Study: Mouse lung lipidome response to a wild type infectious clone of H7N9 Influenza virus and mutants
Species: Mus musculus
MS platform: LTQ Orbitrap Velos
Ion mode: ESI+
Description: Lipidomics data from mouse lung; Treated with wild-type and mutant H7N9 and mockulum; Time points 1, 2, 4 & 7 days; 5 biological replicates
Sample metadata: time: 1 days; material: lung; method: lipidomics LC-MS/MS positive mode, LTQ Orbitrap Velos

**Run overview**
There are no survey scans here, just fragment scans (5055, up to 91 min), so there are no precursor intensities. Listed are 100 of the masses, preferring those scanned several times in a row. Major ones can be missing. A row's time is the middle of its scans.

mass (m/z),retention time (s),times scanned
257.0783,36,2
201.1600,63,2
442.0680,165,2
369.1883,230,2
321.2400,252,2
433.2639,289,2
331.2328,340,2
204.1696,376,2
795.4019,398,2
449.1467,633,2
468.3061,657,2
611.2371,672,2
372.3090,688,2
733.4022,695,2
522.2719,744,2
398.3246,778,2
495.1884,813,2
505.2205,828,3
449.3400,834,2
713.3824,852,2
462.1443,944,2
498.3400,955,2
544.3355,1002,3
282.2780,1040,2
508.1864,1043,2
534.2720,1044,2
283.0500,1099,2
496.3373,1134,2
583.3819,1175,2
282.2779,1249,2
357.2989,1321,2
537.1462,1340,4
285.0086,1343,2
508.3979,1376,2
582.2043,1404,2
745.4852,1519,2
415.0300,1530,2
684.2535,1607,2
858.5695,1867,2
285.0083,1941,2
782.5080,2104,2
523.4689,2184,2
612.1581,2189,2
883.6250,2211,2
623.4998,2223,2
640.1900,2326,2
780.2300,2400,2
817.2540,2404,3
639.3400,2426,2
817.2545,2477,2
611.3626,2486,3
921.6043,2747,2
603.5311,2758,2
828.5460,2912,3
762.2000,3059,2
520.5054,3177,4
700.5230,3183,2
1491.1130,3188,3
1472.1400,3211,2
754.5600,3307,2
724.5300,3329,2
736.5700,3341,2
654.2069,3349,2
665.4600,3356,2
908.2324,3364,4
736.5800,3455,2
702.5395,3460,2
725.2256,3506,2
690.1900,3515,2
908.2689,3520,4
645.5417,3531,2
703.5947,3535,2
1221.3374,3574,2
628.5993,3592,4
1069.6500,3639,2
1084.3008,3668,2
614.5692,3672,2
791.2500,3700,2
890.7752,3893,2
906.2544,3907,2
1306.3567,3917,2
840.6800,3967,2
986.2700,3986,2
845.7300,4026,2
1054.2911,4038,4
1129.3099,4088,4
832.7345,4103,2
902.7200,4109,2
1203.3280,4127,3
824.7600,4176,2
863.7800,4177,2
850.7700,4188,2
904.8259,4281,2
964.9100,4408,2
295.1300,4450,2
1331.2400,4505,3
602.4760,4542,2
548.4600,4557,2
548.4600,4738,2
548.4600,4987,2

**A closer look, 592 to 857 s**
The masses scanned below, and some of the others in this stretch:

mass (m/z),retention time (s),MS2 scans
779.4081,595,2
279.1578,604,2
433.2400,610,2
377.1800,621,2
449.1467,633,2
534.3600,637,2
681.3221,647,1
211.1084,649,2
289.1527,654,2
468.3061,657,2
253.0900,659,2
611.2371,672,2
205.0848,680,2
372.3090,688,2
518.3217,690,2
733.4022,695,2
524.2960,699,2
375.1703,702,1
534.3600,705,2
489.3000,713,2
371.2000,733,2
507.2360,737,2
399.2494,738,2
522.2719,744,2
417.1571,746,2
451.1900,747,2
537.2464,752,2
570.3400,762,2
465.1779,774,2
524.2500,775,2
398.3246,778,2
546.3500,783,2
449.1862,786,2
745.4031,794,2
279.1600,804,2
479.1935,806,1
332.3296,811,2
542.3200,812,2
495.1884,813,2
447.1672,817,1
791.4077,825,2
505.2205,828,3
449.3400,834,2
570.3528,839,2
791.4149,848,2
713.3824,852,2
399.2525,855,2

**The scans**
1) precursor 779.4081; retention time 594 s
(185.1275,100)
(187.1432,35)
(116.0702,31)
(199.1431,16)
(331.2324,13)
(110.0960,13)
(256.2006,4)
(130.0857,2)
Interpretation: Small ions: 116.0702 C5H10NO2+, 110.0960 C7H12N+.

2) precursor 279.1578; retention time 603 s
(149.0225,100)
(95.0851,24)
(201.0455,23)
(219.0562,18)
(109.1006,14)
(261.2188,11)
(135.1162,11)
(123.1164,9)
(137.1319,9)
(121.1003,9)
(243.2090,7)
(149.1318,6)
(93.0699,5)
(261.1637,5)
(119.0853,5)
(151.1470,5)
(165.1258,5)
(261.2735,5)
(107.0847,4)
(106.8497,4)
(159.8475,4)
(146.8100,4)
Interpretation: C16H23O4+; most likely C16H22O4 as [M+H]+. No structure assigned. Estimated probability 0.98. Likely class: Benzene and substituted derivatives.
Fragment ions: 165.1258 C11H17O+; 151.1470 C11H19+; 149.1318 C11H17+; 149.0225 C8H5O3+; 137.1319 C10H17+; 135.1162 C10H15+; 123.1164 C9H15+; 121.1003 C9H13+; 119.0853 C9H11+; 109.1006 C8H13+; 107.0847 C8H11+; 95.0851 C7H11+; 93.0699 C7H9+

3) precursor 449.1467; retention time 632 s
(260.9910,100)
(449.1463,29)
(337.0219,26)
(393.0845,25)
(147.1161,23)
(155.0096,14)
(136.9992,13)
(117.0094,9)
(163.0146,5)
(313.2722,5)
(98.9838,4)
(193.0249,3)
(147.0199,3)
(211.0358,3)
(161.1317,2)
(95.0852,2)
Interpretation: Losses from the precursor: C4H8 to 393.0845. Small ions: 147.1161 C11H15+. Formula candidates: C19H31O8P2+ 0.19.

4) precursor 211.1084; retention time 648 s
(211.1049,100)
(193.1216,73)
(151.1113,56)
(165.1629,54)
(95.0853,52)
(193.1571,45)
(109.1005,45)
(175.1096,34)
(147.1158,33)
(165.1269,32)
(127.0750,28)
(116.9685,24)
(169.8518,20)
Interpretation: Ion formula probably C8H20O4P+. A better scan would help confirm this.

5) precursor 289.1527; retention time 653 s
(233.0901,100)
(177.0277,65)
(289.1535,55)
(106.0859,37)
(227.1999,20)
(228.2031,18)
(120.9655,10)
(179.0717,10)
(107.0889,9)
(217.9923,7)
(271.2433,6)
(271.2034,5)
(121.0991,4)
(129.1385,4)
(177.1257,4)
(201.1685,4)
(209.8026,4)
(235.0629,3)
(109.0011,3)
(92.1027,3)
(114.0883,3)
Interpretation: C12H27NaO4P+; most likely C12H27O4P as [M+Na]+. No structure assigned. Estimated probability 0.88. Likely class: Organic phosphoric acids and derivatives.
Ranked candidates for C12H27O4P [M+Na]+: Triisobutyl phosphate, CC(C)COP(=O)(OCC(C)C)OCC(C)C, p=26%; Tributyl phosphate, CCCCOP(=O)(OCCCC)OCCCC, p=25%; other, p=49%
Fragment ions: 289.1535 precursor; 233.0901 C8H19NaO4P+ (C4H8 lost); 177.0277 C4H11NaO4P+

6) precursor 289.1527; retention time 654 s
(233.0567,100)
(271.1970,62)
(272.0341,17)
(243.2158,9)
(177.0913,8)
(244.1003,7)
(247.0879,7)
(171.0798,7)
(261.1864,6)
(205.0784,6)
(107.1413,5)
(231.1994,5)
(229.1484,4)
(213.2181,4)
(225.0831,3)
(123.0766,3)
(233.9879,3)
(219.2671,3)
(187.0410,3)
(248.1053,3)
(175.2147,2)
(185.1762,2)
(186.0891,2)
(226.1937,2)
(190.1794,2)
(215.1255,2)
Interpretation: Ion formula probably C12H27NaO4P+. A better scan would help confirm this. Some main peaks are unassigned, so the spectrum may be mixed.

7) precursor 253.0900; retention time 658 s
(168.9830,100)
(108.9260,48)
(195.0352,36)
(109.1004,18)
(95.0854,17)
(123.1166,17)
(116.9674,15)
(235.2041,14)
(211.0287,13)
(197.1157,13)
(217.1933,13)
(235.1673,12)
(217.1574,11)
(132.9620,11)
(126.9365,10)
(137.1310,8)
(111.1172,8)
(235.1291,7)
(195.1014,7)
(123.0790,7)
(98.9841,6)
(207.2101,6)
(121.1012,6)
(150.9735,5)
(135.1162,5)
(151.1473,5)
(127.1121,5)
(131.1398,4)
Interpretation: Small ions: 123.1166 C9H15+, 121.1012 C9H13+, 111.1172 C8H15+, 109.1004 C8H13+, 95.0854 C7H11+.

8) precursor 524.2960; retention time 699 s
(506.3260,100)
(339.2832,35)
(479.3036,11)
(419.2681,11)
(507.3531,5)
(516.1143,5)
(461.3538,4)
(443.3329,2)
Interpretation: Composition C24H47NO9P+; not identified further. A better scan would help confirm this. Some main peaks are unassigned, so the spectrum may be mixed.

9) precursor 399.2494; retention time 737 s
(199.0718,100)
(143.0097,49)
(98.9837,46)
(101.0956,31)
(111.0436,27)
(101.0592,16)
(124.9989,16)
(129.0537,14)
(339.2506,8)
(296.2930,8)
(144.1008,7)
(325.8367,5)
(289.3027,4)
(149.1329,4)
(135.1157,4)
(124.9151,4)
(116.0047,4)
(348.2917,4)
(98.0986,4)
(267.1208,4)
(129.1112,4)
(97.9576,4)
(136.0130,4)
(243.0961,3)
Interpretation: Likely Tri(butoxyethyl)phosphate, CCCCOCCOP(=O)(OCCOCCCC)OCCOCCCC or a close isomer (C18H39O7P, [M+H]+). Estimated probability 0.83. Likely class: Organic phosphoric acids and derivatives.
Ranked candidates for C18H39O7P [M+H]+: Tri(butoxyethyl)phosphate, CCCCOCCOP(=O)(OCCOCCCC)OCCOCCCC, p=42%; other, p=58%
Fragment ions: 199.0718 C6H16O5P+; 143.0097 C2H8O5P+; 135.1157 C10H15+; 129.0537 C6H9O3+; 124.9989 C2H6O4P+; 111.0436 C6H7O2+; 101.0956 C6H13O+; 101.0592 C5H9O2+; 98.9837 H4O4P+

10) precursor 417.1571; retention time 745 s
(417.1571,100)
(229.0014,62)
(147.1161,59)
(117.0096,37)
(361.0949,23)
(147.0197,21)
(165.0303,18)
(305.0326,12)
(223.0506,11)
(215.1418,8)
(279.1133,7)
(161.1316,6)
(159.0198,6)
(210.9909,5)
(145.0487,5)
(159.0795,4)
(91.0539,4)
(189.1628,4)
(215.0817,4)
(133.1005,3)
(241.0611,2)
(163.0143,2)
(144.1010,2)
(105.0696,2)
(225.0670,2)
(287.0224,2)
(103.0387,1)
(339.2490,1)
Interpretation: C19H31O6P2+; most likely C19H30O6P2 as [M+H]+. No structure assigned. Estimated probability 0.81.
Ranked candidates for C19H30O6P2 [M+H]+: CC(C)(C)c1ccc(OP2OCC3(COP(O)OC3)CO2)c(C(C)(C)C)c1, p=57%; other, p=43%
Fragment ions: 417.1571 precursor; 361.0949 C15H23O6P2+ (C4H8 lost); 305.0326 C11H15O6P2+; 279.1133 C15H20O3P+; 229.0014 C5H11O6P2+; 223.0506 C11H12O3P+; 215.1418 C15H19O+; 215.0817 C10H16O3P+; 210.9909 C5H9O5P2+; 189.1628 C14H21+; 161.1316 C12H17+; 159.0795 C11H11O+; 159.0198 C6H8O3P+; 147.1161 C11H15+; 147.0197 C5H8O3P+; 133.1005 C10H13+; 91.0539 C7H7+

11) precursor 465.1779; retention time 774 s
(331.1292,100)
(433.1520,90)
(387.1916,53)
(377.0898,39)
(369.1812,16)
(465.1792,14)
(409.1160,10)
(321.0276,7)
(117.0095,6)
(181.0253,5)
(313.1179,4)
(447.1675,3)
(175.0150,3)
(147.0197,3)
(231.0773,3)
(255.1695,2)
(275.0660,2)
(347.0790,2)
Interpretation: Losses from the precursor: CH4O to 433.1520, C4H8 to 409.1160. Formula candidates: C20H35O8P2+ 0.55. The first would be C20H34O8P2 as [M+H]+. If C20H35O8P2+: fragments: 433.1520 C19H31O7P2+, 409.1160 C16H27O8P2+, 377.0898 C15H23O7P2+, 369.1812 C19H30O5P+, 321.0276 C11H15O7P2+, 313.1179 C15H22O5P+, 181.0253 C5H10O5P+.

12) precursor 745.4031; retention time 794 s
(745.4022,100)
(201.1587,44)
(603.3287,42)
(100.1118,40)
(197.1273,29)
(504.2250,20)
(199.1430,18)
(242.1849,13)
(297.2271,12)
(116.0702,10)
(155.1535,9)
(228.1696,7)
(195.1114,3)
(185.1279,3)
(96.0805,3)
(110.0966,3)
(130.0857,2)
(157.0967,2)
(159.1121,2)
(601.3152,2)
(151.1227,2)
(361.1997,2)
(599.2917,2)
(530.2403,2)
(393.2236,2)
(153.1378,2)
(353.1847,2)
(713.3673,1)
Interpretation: Small ions: 157.0967 C7H13N2O2+, 155.1535 C9H19N2+, 151.1227 C9H15N2+, 116.0702 C5H10NO2+, 110.0966 C7H12N+, 100.1118 C6H14N+, 96.0805 C6H10N+.

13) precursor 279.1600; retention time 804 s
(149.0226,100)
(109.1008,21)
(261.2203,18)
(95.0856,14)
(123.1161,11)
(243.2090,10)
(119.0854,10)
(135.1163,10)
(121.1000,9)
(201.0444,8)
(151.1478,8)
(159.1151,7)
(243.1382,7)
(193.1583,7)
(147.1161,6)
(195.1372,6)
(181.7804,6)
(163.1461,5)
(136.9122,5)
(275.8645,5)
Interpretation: Small ions: 151.1478 C11H19+, 147.1161 C11H15+, 135.1163 C10H15+, 123.1161 C9H15+, 121.1000 C9H13+, 119.0854 C9H11+, 109.1008 C8H13+, 95.0856 C7H11+. Formula candidates: C13H27O4S+ 0.10.

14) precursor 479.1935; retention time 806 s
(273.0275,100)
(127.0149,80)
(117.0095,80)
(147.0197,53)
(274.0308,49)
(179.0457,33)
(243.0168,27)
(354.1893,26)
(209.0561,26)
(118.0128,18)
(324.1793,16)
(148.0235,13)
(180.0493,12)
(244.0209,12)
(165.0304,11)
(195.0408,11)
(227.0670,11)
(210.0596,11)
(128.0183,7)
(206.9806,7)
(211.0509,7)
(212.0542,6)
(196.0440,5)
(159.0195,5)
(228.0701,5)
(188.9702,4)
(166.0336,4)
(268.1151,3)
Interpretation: Ion formula probably C21H37O8P2+. A better scan would help confirm this. Estimated probability 0.65.
Fragment ions: 273.0275 C7H15O7P2+; 243.0168 C6H13O6P2+; 211.0509 C10H12O3P+; 209.0561 C7H14O5P+; 206.9806 C2H9O7P2+; 195.0408 C6H12O5P+; 179.0457 C6H12O4P+; 165.0304 C5H10O4P+; 159.0195 C6H8O3P+; 147.0197 C5H8O3P+; 127.0149 C2H8O4P+

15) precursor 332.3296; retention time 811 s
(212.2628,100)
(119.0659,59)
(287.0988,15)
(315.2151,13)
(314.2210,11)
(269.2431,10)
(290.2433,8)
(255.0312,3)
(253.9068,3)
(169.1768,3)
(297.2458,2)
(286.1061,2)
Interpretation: Composition C23H42N+; not identified further. A better scan would help confirm this. Some main peaks are unassigned, so the spectrum may be mixed.

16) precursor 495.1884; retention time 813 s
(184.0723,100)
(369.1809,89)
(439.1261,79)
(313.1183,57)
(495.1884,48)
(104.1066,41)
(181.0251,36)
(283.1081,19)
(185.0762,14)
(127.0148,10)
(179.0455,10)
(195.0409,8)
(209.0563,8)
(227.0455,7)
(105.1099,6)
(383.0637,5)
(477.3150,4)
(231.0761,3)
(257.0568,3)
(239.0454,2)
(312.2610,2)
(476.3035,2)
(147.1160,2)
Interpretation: Losses from the precursor: C4H8 to 439.1261. Small ions: 104.1066 C5H14NO+. Commonly read as 104.1066 (choline), though other structures fit.

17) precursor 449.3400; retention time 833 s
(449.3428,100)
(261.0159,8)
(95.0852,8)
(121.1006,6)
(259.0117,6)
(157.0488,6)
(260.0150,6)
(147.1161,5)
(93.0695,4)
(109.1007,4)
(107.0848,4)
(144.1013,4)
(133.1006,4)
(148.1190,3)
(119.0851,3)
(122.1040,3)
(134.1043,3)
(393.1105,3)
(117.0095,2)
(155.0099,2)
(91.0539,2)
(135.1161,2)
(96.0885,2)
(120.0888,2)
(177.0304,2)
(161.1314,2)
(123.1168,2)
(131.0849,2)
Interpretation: Small ions: 161.1314 C12H17+, 147.1161 C11H15+, 135.1161 C10H15+, 133.1006 C10H13+, 131.0849 C10H11+, 123.1168 C9H15+, 121.1006 C9H13+, 119.0851 C9H11+, 109.1007 C8H13+, 107.0848 C8H11+, 95.0852 C7H11+, 93.0695 C7H9+, 91.0539 C7H7+. Commonly read as 91.0539 (benzyl or tropylium), though other structures fit.

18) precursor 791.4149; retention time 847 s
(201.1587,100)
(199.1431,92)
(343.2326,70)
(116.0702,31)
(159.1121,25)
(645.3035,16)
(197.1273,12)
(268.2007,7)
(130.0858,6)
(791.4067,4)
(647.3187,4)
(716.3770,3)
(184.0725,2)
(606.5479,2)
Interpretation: Small ions: 130.0858 C6H12NO2+, 116.0702 C5H10NO2+.

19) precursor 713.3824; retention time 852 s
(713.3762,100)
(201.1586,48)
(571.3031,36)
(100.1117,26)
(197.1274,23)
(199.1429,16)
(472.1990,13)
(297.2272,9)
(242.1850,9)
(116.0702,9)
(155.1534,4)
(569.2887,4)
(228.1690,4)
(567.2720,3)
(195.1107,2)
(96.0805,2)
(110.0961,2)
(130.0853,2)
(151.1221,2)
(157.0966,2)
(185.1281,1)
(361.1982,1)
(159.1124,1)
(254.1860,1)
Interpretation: Small ions: 155.1534 C9H19N2+, 116.0702 C5H10NO2+, 100.1117 C6H14N+.

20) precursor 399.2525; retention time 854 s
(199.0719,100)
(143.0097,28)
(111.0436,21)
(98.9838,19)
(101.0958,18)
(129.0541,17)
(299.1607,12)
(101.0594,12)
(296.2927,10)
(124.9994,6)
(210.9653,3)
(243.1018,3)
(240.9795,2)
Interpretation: Small ions: 101.0958 C6H13O+, 101.0594 C5H9O2+.

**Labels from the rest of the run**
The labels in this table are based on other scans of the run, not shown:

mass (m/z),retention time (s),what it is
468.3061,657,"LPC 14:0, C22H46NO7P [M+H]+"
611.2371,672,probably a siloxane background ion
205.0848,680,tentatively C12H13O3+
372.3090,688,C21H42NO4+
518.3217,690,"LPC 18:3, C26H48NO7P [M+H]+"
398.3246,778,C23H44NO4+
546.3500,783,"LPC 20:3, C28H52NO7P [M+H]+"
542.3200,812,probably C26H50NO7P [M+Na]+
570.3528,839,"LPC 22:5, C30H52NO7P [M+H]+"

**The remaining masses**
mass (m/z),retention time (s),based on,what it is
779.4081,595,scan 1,unassigned
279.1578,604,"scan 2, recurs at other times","probably C16H22O4 [M+H]+ (perhaps background, or a peak's tail)"
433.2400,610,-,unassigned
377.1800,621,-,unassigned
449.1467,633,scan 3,unassigned
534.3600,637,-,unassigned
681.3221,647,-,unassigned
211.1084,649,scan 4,tentatively C8H20O4P+
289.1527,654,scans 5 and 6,probably C12H27O4P [M+Na]+
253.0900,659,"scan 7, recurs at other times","unassigned (perhaps background, or a peak's tail)"
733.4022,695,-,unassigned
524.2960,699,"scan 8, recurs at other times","probably C24H47NO9P+ (the spectrum may be mixed) (perhaps background, or a peak's tail)"
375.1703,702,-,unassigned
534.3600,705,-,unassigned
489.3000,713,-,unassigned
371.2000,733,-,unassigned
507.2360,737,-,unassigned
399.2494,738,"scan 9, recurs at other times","likely Tri(butoxyethyl)phosphate or an isomer, C18H39O7P [M+H]+, usually a lab contaminant (perhaps background, or a peak's tail)"
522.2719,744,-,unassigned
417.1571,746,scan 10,probably C19H30O6P2 [M+H]+
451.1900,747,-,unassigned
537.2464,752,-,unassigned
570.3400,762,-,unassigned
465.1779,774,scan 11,unassigned
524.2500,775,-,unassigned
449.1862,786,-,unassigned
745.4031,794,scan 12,unassigned
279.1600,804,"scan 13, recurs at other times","unassigned (perhaps background, or a peak's tail)"
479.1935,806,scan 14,tentatively C21H37O8P2+
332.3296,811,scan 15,probably C23H42N+ (the spectrum may be mixed)
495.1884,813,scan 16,unassigned
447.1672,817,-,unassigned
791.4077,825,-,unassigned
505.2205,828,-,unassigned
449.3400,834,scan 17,unassigned
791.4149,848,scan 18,unassigned
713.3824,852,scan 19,unassigned
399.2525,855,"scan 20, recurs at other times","unassigned (perhaps background, or a peak's tail)"